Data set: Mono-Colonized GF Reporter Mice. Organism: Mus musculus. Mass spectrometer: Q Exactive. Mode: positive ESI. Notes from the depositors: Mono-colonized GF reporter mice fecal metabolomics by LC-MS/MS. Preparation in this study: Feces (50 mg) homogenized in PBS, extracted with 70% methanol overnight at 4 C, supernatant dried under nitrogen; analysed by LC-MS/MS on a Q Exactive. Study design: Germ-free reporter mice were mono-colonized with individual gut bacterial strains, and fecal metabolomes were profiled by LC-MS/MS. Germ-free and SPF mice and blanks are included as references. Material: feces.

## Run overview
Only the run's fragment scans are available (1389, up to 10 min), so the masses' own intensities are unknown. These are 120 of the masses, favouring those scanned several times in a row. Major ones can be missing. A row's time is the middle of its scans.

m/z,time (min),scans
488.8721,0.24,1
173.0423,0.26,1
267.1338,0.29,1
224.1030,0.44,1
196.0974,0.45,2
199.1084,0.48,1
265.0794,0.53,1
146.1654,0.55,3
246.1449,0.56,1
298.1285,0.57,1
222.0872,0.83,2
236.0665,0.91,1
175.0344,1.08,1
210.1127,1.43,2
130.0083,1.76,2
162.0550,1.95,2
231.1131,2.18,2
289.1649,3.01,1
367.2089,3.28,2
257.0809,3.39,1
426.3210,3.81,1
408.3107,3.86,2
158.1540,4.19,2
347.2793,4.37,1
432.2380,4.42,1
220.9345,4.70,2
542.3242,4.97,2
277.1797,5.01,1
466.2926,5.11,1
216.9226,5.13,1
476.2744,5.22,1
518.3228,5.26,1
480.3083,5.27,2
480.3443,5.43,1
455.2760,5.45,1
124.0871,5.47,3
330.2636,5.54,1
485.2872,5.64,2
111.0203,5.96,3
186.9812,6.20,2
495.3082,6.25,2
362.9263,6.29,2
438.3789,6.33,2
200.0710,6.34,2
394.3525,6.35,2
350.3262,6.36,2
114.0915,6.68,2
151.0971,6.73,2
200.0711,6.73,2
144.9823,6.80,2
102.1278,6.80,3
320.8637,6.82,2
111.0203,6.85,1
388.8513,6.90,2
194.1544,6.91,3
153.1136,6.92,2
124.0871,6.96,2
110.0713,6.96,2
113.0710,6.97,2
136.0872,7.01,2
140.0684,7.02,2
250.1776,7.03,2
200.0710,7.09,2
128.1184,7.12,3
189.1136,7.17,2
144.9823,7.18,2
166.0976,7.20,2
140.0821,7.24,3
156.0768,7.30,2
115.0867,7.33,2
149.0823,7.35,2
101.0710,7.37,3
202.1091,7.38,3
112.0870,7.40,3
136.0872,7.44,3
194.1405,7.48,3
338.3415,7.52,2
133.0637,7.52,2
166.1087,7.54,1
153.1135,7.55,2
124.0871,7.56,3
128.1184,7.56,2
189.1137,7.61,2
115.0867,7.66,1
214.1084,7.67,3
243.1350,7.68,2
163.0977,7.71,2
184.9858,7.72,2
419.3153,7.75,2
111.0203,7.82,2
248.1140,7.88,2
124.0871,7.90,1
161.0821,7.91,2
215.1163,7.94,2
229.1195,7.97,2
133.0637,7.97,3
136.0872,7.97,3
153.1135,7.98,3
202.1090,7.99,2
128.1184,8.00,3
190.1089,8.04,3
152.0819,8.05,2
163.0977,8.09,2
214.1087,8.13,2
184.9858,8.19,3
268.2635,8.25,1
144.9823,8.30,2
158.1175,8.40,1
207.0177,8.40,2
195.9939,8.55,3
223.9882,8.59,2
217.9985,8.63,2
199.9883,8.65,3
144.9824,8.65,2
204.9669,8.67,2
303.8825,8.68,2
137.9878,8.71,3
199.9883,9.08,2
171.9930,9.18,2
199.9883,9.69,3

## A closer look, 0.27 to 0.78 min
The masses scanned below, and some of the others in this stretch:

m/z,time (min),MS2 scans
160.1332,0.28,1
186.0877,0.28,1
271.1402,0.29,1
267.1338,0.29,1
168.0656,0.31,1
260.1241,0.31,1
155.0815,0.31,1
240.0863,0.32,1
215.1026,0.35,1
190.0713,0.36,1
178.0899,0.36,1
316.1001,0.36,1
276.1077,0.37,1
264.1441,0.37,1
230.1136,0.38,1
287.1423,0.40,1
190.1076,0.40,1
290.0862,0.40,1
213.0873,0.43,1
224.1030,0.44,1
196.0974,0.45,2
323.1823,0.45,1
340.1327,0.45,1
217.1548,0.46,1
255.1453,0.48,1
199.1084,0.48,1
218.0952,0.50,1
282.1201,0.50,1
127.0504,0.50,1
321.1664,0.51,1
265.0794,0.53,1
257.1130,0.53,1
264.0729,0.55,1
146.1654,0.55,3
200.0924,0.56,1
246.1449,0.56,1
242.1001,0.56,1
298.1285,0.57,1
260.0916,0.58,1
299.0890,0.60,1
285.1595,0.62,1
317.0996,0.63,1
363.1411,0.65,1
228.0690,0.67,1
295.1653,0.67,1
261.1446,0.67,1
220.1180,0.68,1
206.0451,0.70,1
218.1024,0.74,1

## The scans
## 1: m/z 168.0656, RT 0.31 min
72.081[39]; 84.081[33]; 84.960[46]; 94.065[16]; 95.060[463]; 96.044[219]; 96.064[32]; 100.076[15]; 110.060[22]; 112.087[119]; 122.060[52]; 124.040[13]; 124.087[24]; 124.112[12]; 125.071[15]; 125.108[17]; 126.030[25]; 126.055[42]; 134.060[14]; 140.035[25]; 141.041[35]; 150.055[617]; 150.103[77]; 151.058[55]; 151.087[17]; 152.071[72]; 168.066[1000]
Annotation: Composition C8H10NO3+; not identified further.
Peak assignments:
m/z 84.081 C5H10N+ (loss of C3O3)
m/z 96.044 C5H6NO+ (loss of C3H4O2)
m/z 122.060 C7H8NO+ (loss of CH2O2)
m/z 126.055 C6H8NO2+ (loss of C2H2O)
m/z 140.035 C6H6NO3+ (loss of C2H4)
m/z 150.055 C8H8NO2+ (loss of H2O)
m/z 168.066 C8H10NO3+ precursor

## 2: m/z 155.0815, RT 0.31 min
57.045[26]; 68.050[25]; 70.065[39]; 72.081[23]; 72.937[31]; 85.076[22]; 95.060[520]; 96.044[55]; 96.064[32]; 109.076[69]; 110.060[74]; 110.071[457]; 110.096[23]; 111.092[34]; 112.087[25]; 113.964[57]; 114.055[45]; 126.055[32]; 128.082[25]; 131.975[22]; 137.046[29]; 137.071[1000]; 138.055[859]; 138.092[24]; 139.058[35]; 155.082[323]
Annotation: Likely formula C7H10N2O2 ([M+H]+, ion C7H11N2O2+).
Candidates for C7H10N2O2 [M+H]+, with the chance of each:
3-(1-methylimidazol-4-yl)propanoic acid, Cn1cnc(CCC(=O)O)c1 (13%)
not listed (87%)
Peak assignments:
m/z 95.060 C5H7N2+ (loss of C2H4O2)
m/z 96.044 C5H6NO+ (loss of C2H5NO)
m/z 109.076 C6H9N2+ (loss of CH2O2)
m/z 110.060 C6H8NO+ (loss of CH3NO)
m/z 114.055 C5H8NO2+ (loss of C2H3N)
m/z 137.071 C7H9N2O+ (loss of H2O)
m/z 138.055 C7H8NO2+ (loss of NH3)
m/z 155.082 C7H11N2O2+ precursor

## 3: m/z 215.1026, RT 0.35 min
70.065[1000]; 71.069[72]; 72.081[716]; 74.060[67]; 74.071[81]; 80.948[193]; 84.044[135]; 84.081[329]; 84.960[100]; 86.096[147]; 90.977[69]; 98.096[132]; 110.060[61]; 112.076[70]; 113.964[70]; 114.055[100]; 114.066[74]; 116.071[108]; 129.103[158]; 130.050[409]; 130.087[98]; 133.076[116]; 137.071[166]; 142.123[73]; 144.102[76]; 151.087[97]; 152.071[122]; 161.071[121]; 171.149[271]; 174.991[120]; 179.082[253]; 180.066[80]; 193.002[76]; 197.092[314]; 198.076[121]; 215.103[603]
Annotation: Likely formula C9H14N2O4 ([M+H]+, ion C9H15N2O4+). Class: Carboxylic acids and derivatives.
Peak assignments:
m/z 70.065 C4H8N+ (loss of C5H7NO4)
m/z 72.081 C4H10N+ (loss of C5H5NO4)
m/z 74.060 C3H8NO+ (loss of C6H7NO3)
m/z 84.044 C4H6NO+ (loss of C5H9NO3)
m/z 84.081 C5H10N+ (loss of C4H5NO4)
m/z 86.096 C5H12N+ (loss of C4H3NO4)
m/z 98.096 C6H12N+ (loss of C3H3NO4)
m/z 110.060 C6H8NO+ (loss of C3H7NO3)
m/z 112.076 C6H10NO+ (loss of C3H5NO3)
m/z 114.055 C5H8NO2+ (loss of C4H7NO2)
m/z 116.071 C5H10NO2+ (loss of C4H5NO2)
m/z 129.103 C6H13N2O+ (loss of C3H2O3)
m/z 130.050 C5H8NO3+ (loss of C4H7NO)
m/z 130.087 C6H12NO2+ (loss of C3H3NO2)
m/z 133.076 C8H9N2+
m/z 137.071 C7H9N2O+ (loss of C2H6O3)
m/z 144.102 C7H14NO2+ (loss of C2HNO2)
m/z 151.087 C8H11N2O+ (loss of CH2O2 + H2O)
m/z 152.071 C8H10NO2+ (loss of CH5NO2)
m/z 161.071 C9H9N2O+ (loss of 3 H2O)
m/z 179.082 C9H11N2O2+ (loss of 2 H2O)
m/z 180.066 C9H10NO3+ (loss of H2O + NH3)
m/z 197.092 C9H13N2O3+ (loss of H2O)
m/z 198.076 C9H12NO4+ (loss of NH3)
m/z 215.103 C9H15N2O4+ precursor

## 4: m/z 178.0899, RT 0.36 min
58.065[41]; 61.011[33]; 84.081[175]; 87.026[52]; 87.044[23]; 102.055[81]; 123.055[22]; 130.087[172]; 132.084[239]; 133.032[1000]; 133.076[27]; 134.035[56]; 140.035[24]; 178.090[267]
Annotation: Likely formula C7H15NO2S ([M+H]+, ion C7H16NO2S+).
Candidates for C7H15NO2S [M+H]+, with the chance of each:
2-(dimethylamino)-4-methylsulfanylbutanoic acid, CSCCC(C(=O)O)N(C)C (35%)
2-(ethylamino)-4-methylsulfanylbutanoic acid, CCNC(CCSC)C(=O)O (6%)
not listed (59%)
Peak assignments:
m/z 58.065 C3H8N+ (loss of C4H8O2S)
m/z 84.081 C5H10N+ (loss of C2H6O2S)
m/z 87.026 C4H7S+ (loss of C3H9NO2)
m/z 102.055 C4H8NO2+ (loss of C3H8S)
m/z 130.087 C6H12NO2+ (loss of CH4S)
m/z 132.084 C6H14NS+ (loss of CH2O2)
m/z 133.032 C5H9O2S+ (loss of C2H7N)
m/z 178.090 C7H16NO2S+ precursor

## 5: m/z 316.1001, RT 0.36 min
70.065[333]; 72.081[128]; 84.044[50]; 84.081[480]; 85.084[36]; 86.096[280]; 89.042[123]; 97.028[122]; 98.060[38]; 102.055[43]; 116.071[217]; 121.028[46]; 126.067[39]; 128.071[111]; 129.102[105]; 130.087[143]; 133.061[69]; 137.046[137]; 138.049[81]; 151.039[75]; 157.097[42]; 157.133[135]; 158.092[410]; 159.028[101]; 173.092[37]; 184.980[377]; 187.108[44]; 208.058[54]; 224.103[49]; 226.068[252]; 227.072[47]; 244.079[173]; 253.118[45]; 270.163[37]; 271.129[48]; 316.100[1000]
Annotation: By mass alone: 173.092 C7H13N2O3+, 158.092 C6H12N3O2+, 157.097 C7H13N2O2+, 137.046 C5H5N4O+, 130.087 C6H12NO2+, 129.102 C6H13N2O+, 128.071 C6H10NO2+, 116.071 C5H10NO2+, 102.055 C4H8NO2+, 98.060 C5H8NO+, 97.028 C5H5O2+, 86.096 C5H12N+, 84.081 C5H10N+, 84.044 C4H6NO+, 72.081 C4H10N+, 70.065 C4H8N+. Often a marker: 86.096 (leucine or isoleucine immonium), 84.081 (lysine or pipecolate immonium), 70.065 (proline immonium); isomers are possible.

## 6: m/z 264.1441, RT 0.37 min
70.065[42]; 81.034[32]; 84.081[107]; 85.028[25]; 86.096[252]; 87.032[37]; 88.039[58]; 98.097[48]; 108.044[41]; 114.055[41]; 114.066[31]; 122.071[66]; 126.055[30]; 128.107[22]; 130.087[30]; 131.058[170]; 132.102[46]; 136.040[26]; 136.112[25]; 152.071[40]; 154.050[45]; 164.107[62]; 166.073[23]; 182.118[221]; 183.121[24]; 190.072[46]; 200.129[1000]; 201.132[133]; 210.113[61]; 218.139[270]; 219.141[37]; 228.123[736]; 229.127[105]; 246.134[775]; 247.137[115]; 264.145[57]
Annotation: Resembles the [M+H]+ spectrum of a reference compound (CC(C)CC(NC(C=O)C(O)C(O)C(O)CO)C(=O)O, m/z 294.1547); the precursor differs by -CH2O. Likely C11H21NO6, observed as [M+H]+. The link is tentative.
Peak assignments:
m/z 85.028 C4H5O2+ (loss of C7H17NO4)
m/z 86.096 C5H12N+ (loss of C6H10O6)
m/z 88.039 C3H6NO2+ (loss of C8H16O4)
m/z 98.097 C6H12N+ (loss of C5H10O6)
m/z 114.055 C5H8NO2+ (loss of C6H14O4)
m/z 126.055 C6H8NO2+
m/z 128.107 C7H14NO+ (loss of C4H8O5)
m/z 132.102 C6H14NO2+ (loss of C5H8O4)
m/z 136.112 C9H14N+
m/z 164.107 C10H14NO+
m/z 182.118 C10H16NO2+
m/z 190.072 C7H12NO5+ (loss of C4H10O)
m/z 200.129 C10H18NO3+ (loss of CH2O2 + H2O)
m/z 210.113 C11H16NO3+ (loss of 3 H2O)
m/z 218.139 C10H20NO4+ (loss of CH2O2)
m/z 228.123 C11H18NO4+ (loss of 2 H2O)
m/z 246.134 C11H20NO5+ (loss of H2O)
m/z 264.145 C11H22NO6+ precursor

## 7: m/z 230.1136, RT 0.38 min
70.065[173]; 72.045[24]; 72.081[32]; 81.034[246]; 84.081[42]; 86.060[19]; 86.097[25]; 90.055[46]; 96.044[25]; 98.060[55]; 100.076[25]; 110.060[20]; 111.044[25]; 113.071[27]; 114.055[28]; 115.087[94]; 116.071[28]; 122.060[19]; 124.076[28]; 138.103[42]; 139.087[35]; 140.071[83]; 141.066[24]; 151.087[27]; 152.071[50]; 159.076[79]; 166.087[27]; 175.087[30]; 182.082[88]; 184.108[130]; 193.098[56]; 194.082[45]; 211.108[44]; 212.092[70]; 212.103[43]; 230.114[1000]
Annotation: Likely formula C9H15N3O4 ([M+H]+, ion C9H16N3O4+).
Peak assignments:
m/z 70.065 C4H8N+ (loss of C5H8N2O4)
m/z 72.045 C3H6NO+ (loss of C6H10N2O3)
m/z 72.081 C4H10N+ (loss of C5H6N2O4)
m/z 81.034 C5H5O+ (loss of C4H11N3O3)
m/z 84.081 C5H10N+ (loss of C4H6N2O4)
m/z 86.060 C4H8NO+ (loss of C5H8N2O3)
m/z 86.097 C5H12N+ (loss of C4H4N2O4)
m/z 90.055 C3H8NO2+ (loss of C6H8N2O2)
m/z 96.044 C5H6NO+ (loss of C4H10N2O3)
m/z 98.060 C5H8NO+ (loss of C4H8N2O3)
m/z 100.076 C5H10NO+ (loss of C4H6N2O3)
m/z 110.060 C6H8NO+ (loss of C3H8N2O3)
m/z 111.044 C6H7O2+ (loss of C3H9N3O2)
m/z 113.071 C5H9N2O+ (loss of C4H7NO3)
m/z 114.055 C5H8NO2+ (loss of C4H8N2O2)
m/z 115.087 C5H11N2O+ (loss of C4H5NO3)
m/z 116.071 C5H10NO2+ (loss of C4H6N2O2)
m/z 122.060 C7H8NO+ (loss of C2H8N2O3)
m/z 124.076 C7H10NO+ (loss of C2H6N2O3)
m/z 138.103 C7H12N3+ (loss of C2H4O4)
m/z 139.087 C7H11N2O+ (loss of C2H5NO3)
m/z 140.071 C7H10NO2+ (loss of C2H6N2O2)
m/z 141.066 C6H9N2O2+ (loss of C3H7NO2)
m/z 151.087 C8H11N2O+ (loss of CH5NO3)
m/z 152.071 C8H10NO2+ (loss of CH6N2O2)
m/z 159.076 C6H11N2O3+ (loss of C3H5NO)
m/z 184.108 C8H14N3O2+ (loss of CH2O2)
m/z 212.103 C9H14N3O3+ (loss of H2O)
m/z 230.114 C9H16N3O4+ precursor

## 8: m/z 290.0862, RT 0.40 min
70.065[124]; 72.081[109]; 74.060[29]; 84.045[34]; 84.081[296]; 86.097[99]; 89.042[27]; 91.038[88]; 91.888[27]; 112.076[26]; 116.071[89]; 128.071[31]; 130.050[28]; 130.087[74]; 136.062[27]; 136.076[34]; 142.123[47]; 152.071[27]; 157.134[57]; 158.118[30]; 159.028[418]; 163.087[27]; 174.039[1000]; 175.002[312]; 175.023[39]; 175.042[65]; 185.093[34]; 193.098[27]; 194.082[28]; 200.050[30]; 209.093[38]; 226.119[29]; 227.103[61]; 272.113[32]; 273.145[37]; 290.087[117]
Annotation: Likely formula C10H13N5O4 ([M+Na]+, ion C10H13N5NaO4+). Class: Purine nucleosides.
Peak assignments:
m/z 70.065 C4H8N+
m/z 72.081 C4H10N+
m/z 84.081 C5H10N+
m/z 116.071 C5H10NO2+ (loss of C5H3N4NaO2)
m/z 130.087 C6H12NO2+ (loss of C4HN4NaO2)
m/z 159.028 C5H4N4NaO+ (loss of C5H9NO3)
m/z 174.039 C5H5N5NaO+ (loss of C5H8O3)
m/z 290.087 C10H13N5NaO4+ precursor

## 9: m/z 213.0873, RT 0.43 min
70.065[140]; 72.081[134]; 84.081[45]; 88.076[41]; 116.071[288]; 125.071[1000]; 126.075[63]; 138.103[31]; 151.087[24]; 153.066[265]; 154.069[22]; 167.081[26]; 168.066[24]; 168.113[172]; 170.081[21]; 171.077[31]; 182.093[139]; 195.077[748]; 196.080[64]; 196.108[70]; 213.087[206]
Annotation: Likely formula C9H12N2O4 ([M+H]+, ion C9H13N2O4+).
Candidates for C9H12N2O4 [M+H]+, with the chance of each:
O=C(O)CC1NC(=O)C2CCCN2C1=O (13%)
not listed (87%)
Peak assignments:
m/z 70.065 C4H8N+ (loss of C5H5NO4)
m/z 72.081 C4H10N+ (loss of C5H3NO4)
m/z 84.081 C5H10N+ (loss of C4H3NO4)
m/z 88.076 C4H10NO+ (loss of C5H3NO3)
m/z 116.071 C5H10NO2+ (loss of C4H3NO2)
m/z 125.071 C6H9N2O+ (loss of C3H4O3)
m/z 153.066 C7H9N2O2+ (loss of C2H4O2)
m/z 195.077 C9H11N2O3+ (loss of H2O)
m/z 213.087 C9H13N2O4+ precursor

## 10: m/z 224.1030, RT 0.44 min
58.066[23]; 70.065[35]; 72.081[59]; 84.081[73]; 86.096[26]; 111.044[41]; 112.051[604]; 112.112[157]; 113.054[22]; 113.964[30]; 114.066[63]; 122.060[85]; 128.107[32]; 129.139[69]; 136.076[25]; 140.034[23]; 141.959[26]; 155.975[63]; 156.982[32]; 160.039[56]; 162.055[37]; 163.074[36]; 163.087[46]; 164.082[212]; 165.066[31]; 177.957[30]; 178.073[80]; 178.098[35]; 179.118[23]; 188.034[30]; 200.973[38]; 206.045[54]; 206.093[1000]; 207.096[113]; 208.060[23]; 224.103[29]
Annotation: Tentative composition C10H14N3O3+.
Peak assignments:
m/z 72.081 C4H10N+ (loss of C6H4N2O3)
m/z 84.081 C5H10N+ (loss of C5H4N2O3)
m/z 111.044 C6H7O2+ (loss of C4H7N3O)
m/z 112.051 C4H6N3O+ (loss of C6H8O2)
m/z 112.112 C7H14N+ (loss of C3N2O3)
m/z 114.066 C4H8N3O+ (loss of C6H6O2)
m/z 122.060 C7H8NO+ (loss of C3H6N2O2)
m/z 160.039 C9H6NO2+
m/z 163.087 C9H11N2O+ (loss of CH3NO2)
m/z 164.082 C8H10N3O+ (loss of C2H4O2)
m/z 206.093 C10H12N3O2+ (loss of H2O)
m/z 224.103 C10H14N3O3+ precursor

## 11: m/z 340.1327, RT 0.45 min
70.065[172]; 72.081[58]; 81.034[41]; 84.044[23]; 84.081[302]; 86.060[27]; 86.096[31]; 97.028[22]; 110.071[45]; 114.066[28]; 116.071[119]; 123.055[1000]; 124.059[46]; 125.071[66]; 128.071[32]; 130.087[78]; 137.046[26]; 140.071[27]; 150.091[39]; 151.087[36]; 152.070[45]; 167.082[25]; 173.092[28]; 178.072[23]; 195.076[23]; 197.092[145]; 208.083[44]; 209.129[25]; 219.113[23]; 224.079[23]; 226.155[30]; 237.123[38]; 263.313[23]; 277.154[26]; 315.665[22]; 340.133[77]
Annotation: Ranked ion formulas (unconfirmed): C15H22N3O4S+, score 0.64. If right, neutral C15H21N3O4S, [M+H]+. If C15H22N3O4S+: assigned product ions: 197.092 C9H13N2O3+, 152.070 C8H10NO2+, 130.087 C6H12NO2+, 125.071 C6H9N2O+, 123.055 C6H7N2O+, 116.071 C5H10NO2+, 110.071 C5H8N3+, 84.081 C5H10N+, 81.034 C5H5O+, 72.081 C4H10N+, 70.065 C4H8N+.

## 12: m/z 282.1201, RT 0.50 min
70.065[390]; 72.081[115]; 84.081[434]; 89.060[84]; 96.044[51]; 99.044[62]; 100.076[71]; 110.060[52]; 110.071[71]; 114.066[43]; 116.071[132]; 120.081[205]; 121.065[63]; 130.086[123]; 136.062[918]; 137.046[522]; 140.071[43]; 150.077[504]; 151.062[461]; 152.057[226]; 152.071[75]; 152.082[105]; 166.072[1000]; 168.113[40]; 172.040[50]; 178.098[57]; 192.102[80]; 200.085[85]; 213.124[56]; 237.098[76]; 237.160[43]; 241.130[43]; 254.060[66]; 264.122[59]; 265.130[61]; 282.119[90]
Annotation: Composition C11H16N5O4+; not identified further.
Peak assignments:
m/z 70.065 C4H8N+
m/z 72.081 C4H10N+
m/z 84.081 C5H10N+ (loss of C6H6N4O4)
m/z 89.060 C4H9O2+ (loss of C7H7N5O2)
m/z 96.044 C5H6NO+ (loss of C6H10N4O3)
m/z 99.044 C5H7O2+ (loss of C6H9N5O2)
m/z 100.076 C5H10NO+ (loss of C6H6N4O3)
m/z 110.060 C6H8NO+ (loss of C5H8N4O3)
m/z 110.071 C5H8N3+ (loss of C6H8N2O4)
m/z 114.066 C4H8N3O+ (loss of C7H8N2O3)
m/z 116.071 C5H10NO2+ (loss of C6H6N4O2)
m/z 120.081 C8H10N+ (loss of C3H6N4O4)
m/z 121.065 C8H9O+ (loss of C3H7N5O3)
m/z 130.086 C6H12NO2+ (loss of C5H4N4O2)
m/z 136.062 C5H6N5+ (loss of C6H10O4)
m/z 137.046 C5H5N4O+ (loss of C6H11NO3)
m/z 140.071 C7H10NO2+ (loss of C4H6N4O2)
m/z 150.077 C6H8N5+ (loss of C5H8O4)
m/z 151.062 C6H7N4O+ (loss of C5H9NO3)
m/z 152.057 C5H6N5O+ (loss of C6H10O3)
m/z 152.071 C8H10NO2+ (loss of C3H6N4O2)
m/z 152.082 C7H10N3O+ (loss of C4H6N2O3)
m/z 166.072 C6H8N5O+ (loss of C5H8O3)
m/z 178.098 C9H12N3O+ (loss of C2H4N2O3)
m/z 237.098 C10H13N4O3+ (loss of CH3NO)
m/z 282.119 C11H16N5O4+ precursor

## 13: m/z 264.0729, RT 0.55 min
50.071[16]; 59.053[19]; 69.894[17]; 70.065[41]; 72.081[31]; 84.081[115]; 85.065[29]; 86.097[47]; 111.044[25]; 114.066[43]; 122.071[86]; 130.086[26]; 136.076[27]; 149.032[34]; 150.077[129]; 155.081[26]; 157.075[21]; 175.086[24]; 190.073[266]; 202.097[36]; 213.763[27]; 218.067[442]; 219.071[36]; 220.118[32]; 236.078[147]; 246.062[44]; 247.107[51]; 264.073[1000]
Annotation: Likely formula C10H9N5O4 ([M+H]+, ion C10H10N5O4+).
Peak assignments:
m/z 111.044 C6H7O2+ (loss of C4H3N5O2)
m/z 122.071 C6H8N3+ (loss of C4H2N2O4)
m/z 136.076 C8H10NO+ (loss of C2N4O3)
m/z 150.077 C6H8N5+ (loss of C4H2O4)
m/z 190.073 C8H8N5O+ (loss of C2H2O3)
m/z 218.067 C9H8N5O2+ (loss of CH2O2)
m/z 236.078 C9H10N5O3+ (loss of CO)
m/z 246.062 C10H8N5O3+ (loss of H2O)
m/z 264.073 C10H10N5O4+ precursor

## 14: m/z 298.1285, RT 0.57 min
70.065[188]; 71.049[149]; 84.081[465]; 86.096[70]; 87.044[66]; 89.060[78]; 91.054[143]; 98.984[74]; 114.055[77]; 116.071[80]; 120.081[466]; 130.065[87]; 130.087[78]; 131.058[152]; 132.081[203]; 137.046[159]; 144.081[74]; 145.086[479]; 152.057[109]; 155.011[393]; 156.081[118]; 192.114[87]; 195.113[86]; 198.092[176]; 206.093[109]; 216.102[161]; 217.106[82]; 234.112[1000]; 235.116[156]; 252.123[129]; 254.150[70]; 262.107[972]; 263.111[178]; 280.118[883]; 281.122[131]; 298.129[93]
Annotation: Likely formula C14H19NO6 ([M+H]+, ion C14H20NO6+).
Candidates for C14H19NO6 [M+H]+, with the chance of each:
O=C(O)C(Cc1ccccc1)NCC1(O)OCC(O)C1O (15%)
O=C(O)C(Cc1ccccc1)NCC(=O)C(O)C(O)CO (13%)
not listed (72%)
Peak assignments:
m/z 70.065 C4H8N+
m/z 71.049 C4H7O+
m/z 84.081 C5H10N+
m/z 86.096 C5H12N+
m/z 87.044 C4H7O2+
m/z 89.060 C4H9O2+
m/z 91.054 C7H7+
m/z 114.055 C5H8NO2+ (loss of C9H12O4)
m/z 116.071 C5H10NO2+ (loss of C9H10O4)
m/z 120.081 C8H10N+ (loss of C6H10O6)
m/z 130.065 C9H8N+ (loss of C5H12O6)
m/z 130.087 C6H12NO2+ (loss of C8H8O4)
m/z 132.081 C9H10N+ (loss of C5H10O6)
m/z 144.081 C10H10N+ (loss of C4H10O6)
m/z 145.086 C7H13O3+ (loss of C7H7NO3)
m/z 156.081 C11H10N+
m/z 198.092 C13H12NO+
m/z 216.102 C13H14NO2+
m/z 234.112 C13H16NO3+ (loss of CH2O2 + H2O)
m/z 252.123 C13H18NO4+ (loss of CH2O2)
m/z 262.107 C14H16NO4+ (loss of 2 H2O)
m/z 280.118 C14H18NO5+ (loss of H2O)
m/z 298.129 C14H20NO6+ precursor

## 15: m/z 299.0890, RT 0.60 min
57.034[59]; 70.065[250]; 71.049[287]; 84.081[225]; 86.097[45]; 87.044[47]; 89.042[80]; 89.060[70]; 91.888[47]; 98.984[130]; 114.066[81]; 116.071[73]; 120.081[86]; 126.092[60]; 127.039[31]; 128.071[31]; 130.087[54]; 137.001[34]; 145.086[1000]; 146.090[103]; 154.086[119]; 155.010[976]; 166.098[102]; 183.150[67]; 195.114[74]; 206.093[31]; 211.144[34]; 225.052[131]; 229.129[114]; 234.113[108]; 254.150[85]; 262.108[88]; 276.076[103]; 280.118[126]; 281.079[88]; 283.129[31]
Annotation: By mass alone: 166.098 C8H12N3O+, 154.086 C8H12NO2+, 145.086 C7H13O3+, 130.087 C6H12NO2+, 126.092 C7H12NO+, 120.081 C8H10N+, 116.071 C5H10NO2+, 114.066 C4H8N3O+, 89.060 C4H9O2+, 84.081 C5H10N+, 71.049 C4H7O+, 70.065 C4H8N+, 57.034 C3H5O+. Often a marker: 84.081 (lysine or pipecolate immonium), 70.065 (proline immonium); isomers are possible.

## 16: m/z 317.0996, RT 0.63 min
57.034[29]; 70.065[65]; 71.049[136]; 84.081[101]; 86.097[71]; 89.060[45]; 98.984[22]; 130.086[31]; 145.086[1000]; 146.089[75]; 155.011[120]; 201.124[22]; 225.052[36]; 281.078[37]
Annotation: By mass alone: 145.086 C7H13O3+, 86.097 C5H12N+, 84.081 C5H10N+, 71.049 C4H7O+, 70.065 C4H8N+.

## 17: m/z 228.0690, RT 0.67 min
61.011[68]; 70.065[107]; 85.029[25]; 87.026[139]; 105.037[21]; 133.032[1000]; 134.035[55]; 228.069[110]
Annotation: Tentative composition C10H14NO3S+.
Candidates for C10H14NO3S [M]+, with the chance of each:
CSCCC(C(=O)O)[n+]1cccc(O)c1 (in silico) (17%)
not listed (83%)
Peak assignments:
m/z 61.011 C2H5S+ (loss of C8H9NO3)
m/z 70.065 C4H8N+ (loss of C6H6O3S)
m/z 87.026 C4H7S+ (loss of C6H7NO3)
m/z 133.032 C5H9O2S+ (loss of C5H5NO)
m/z 228.069 C10H14NO3S+ precursor

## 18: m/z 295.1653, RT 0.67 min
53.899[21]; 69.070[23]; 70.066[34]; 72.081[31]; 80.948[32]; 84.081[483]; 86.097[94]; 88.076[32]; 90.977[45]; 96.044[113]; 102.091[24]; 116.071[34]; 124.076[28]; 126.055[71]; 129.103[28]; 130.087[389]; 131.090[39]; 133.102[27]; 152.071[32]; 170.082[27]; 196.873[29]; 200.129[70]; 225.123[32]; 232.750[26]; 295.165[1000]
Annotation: Composition C15H23N2O4+; not identified further.
Peak assignments:
m/z 69.070 C5H9+
m/z 70.066 C4H8N+
m/z 72.081 C4H10N+
m/z 84.081 C5H10N+
m/z 86.097 C5H12N+
m/z 88.076 C4H10NO+
m/z 96.044 C5H6NO+ (loss of C10H17NO3)
m/z 102.091 C5H12NO+ (loss of C10H11NO3)
m/z 116.071 C5H10NO2+ (loss of C10H13NO2)
m/z 124.076 C7H10NO+ (loss of C8H13NO3)
m/z 126.055 C6H8NO2+ (loss of C9H15NO2)
m/z 129.103 C6H13N2O+ (loss of C9H10O3)
m/z 130.087 C6H12NO2+ (loss of C9H11NO2)
m/z 133.102 C10H13+ (loss of C5H10N2O4)
m/z 152.071 C8H10NO2+ (loss of C7H13NO2)
m/z 170.082 C8H12NO3+ (loss of C7H11NO)
m/z 200.129 C10H18NO3+ (loss of C5H5NO)
m/z 225.123 C11H17N2O3+ (loss of C4H6O)
m/z 295.165 C15H23N2O4+ precursor

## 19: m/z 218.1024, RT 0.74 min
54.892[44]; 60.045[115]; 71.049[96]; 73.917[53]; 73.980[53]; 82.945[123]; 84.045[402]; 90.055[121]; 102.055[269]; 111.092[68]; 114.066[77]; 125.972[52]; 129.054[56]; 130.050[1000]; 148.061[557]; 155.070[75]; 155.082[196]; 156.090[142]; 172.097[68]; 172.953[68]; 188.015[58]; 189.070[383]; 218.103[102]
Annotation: Likely formula C9H15NO5 ([M+H]+, ion C9H16NO5+).
Candidates for C9H15NO5 [M+H]+, with the chance of each:
2-(butanoylamino)pentanedioic acid, CCCC(=O)NC(CCC(=O)O)C(=O)O (41%)
not listed (59%)
Peak assignments:
m/z 60.045 C2H6NO+ (loss of C7H10O4)
m/z 71.049 C4H7O+ (loss of C5H9NO4)
m/z 84.045 C4H6NO+ (loss of C5H10O4)
m/z 90.055 C3H8NO2+ (loss of C6H8O3)
m/z 102.055 C4H8NO2+ (loss of C5H8O3)
m/z 129.054 C6H9O3+ (loss of C3H7NO2)
m/z 130.050 C5H8NO3+ (loss of C4H8O2)
m/z 148.061 C5H10NO4+ (loss of C4H6O)
m/z 155.070 C8H11O3+ (loss of CH5NO2)
m/z 172.097 C8H14NO3+ (loss of CH2O2)
m/z 218.103 C9H16NO5+ precursor

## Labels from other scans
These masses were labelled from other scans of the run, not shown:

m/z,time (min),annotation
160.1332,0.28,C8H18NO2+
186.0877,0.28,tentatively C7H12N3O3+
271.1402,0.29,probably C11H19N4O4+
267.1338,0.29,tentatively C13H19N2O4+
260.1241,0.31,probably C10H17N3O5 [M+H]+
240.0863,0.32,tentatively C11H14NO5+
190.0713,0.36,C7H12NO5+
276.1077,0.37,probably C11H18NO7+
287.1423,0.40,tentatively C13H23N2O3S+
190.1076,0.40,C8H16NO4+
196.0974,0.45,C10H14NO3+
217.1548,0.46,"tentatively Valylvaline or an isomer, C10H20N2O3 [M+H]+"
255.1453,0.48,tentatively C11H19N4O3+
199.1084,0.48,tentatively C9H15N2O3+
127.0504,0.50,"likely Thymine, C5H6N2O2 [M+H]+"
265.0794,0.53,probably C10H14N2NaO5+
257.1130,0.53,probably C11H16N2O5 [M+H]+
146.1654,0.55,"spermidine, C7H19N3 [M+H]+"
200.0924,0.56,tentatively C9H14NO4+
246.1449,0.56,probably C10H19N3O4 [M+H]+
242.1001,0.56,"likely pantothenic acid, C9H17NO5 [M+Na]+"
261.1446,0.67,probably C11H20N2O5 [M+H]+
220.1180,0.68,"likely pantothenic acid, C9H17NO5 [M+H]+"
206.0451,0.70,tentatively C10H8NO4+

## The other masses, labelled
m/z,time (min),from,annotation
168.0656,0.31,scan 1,C8H10NO3+
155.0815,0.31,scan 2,probably C7H10N2O2 [M+H]+
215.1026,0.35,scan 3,probably C9H14N2O4 [M+H]+
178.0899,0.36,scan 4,probably C7H15NO2S [M+H]+
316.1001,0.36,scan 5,no label
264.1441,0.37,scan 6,probably C11H21NO6 [M+H]+
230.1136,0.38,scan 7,probably C9H15N3O4 [M+H]+
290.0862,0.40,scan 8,probably C10H13N5O4 [M+Na]+
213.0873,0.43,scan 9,probably C9H12N2O4 [M+H]+
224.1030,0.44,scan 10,tentatively C10H14N3O3+
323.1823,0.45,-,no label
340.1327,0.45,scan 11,no label
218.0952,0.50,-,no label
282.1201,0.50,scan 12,C11H16N5O4+
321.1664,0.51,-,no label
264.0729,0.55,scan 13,probably C10H9N5O4 [M+H]+
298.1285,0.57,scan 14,probably C14H19NO6 [M+H]+
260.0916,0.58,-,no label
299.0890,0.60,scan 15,no label
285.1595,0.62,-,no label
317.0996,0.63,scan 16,no label
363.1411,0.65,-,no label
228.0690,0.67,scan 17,tentatively C10H14NO3S+
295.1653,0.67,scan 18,C15H23N2O4+
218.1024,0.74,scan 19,probably C9H15NO5 [M+H]+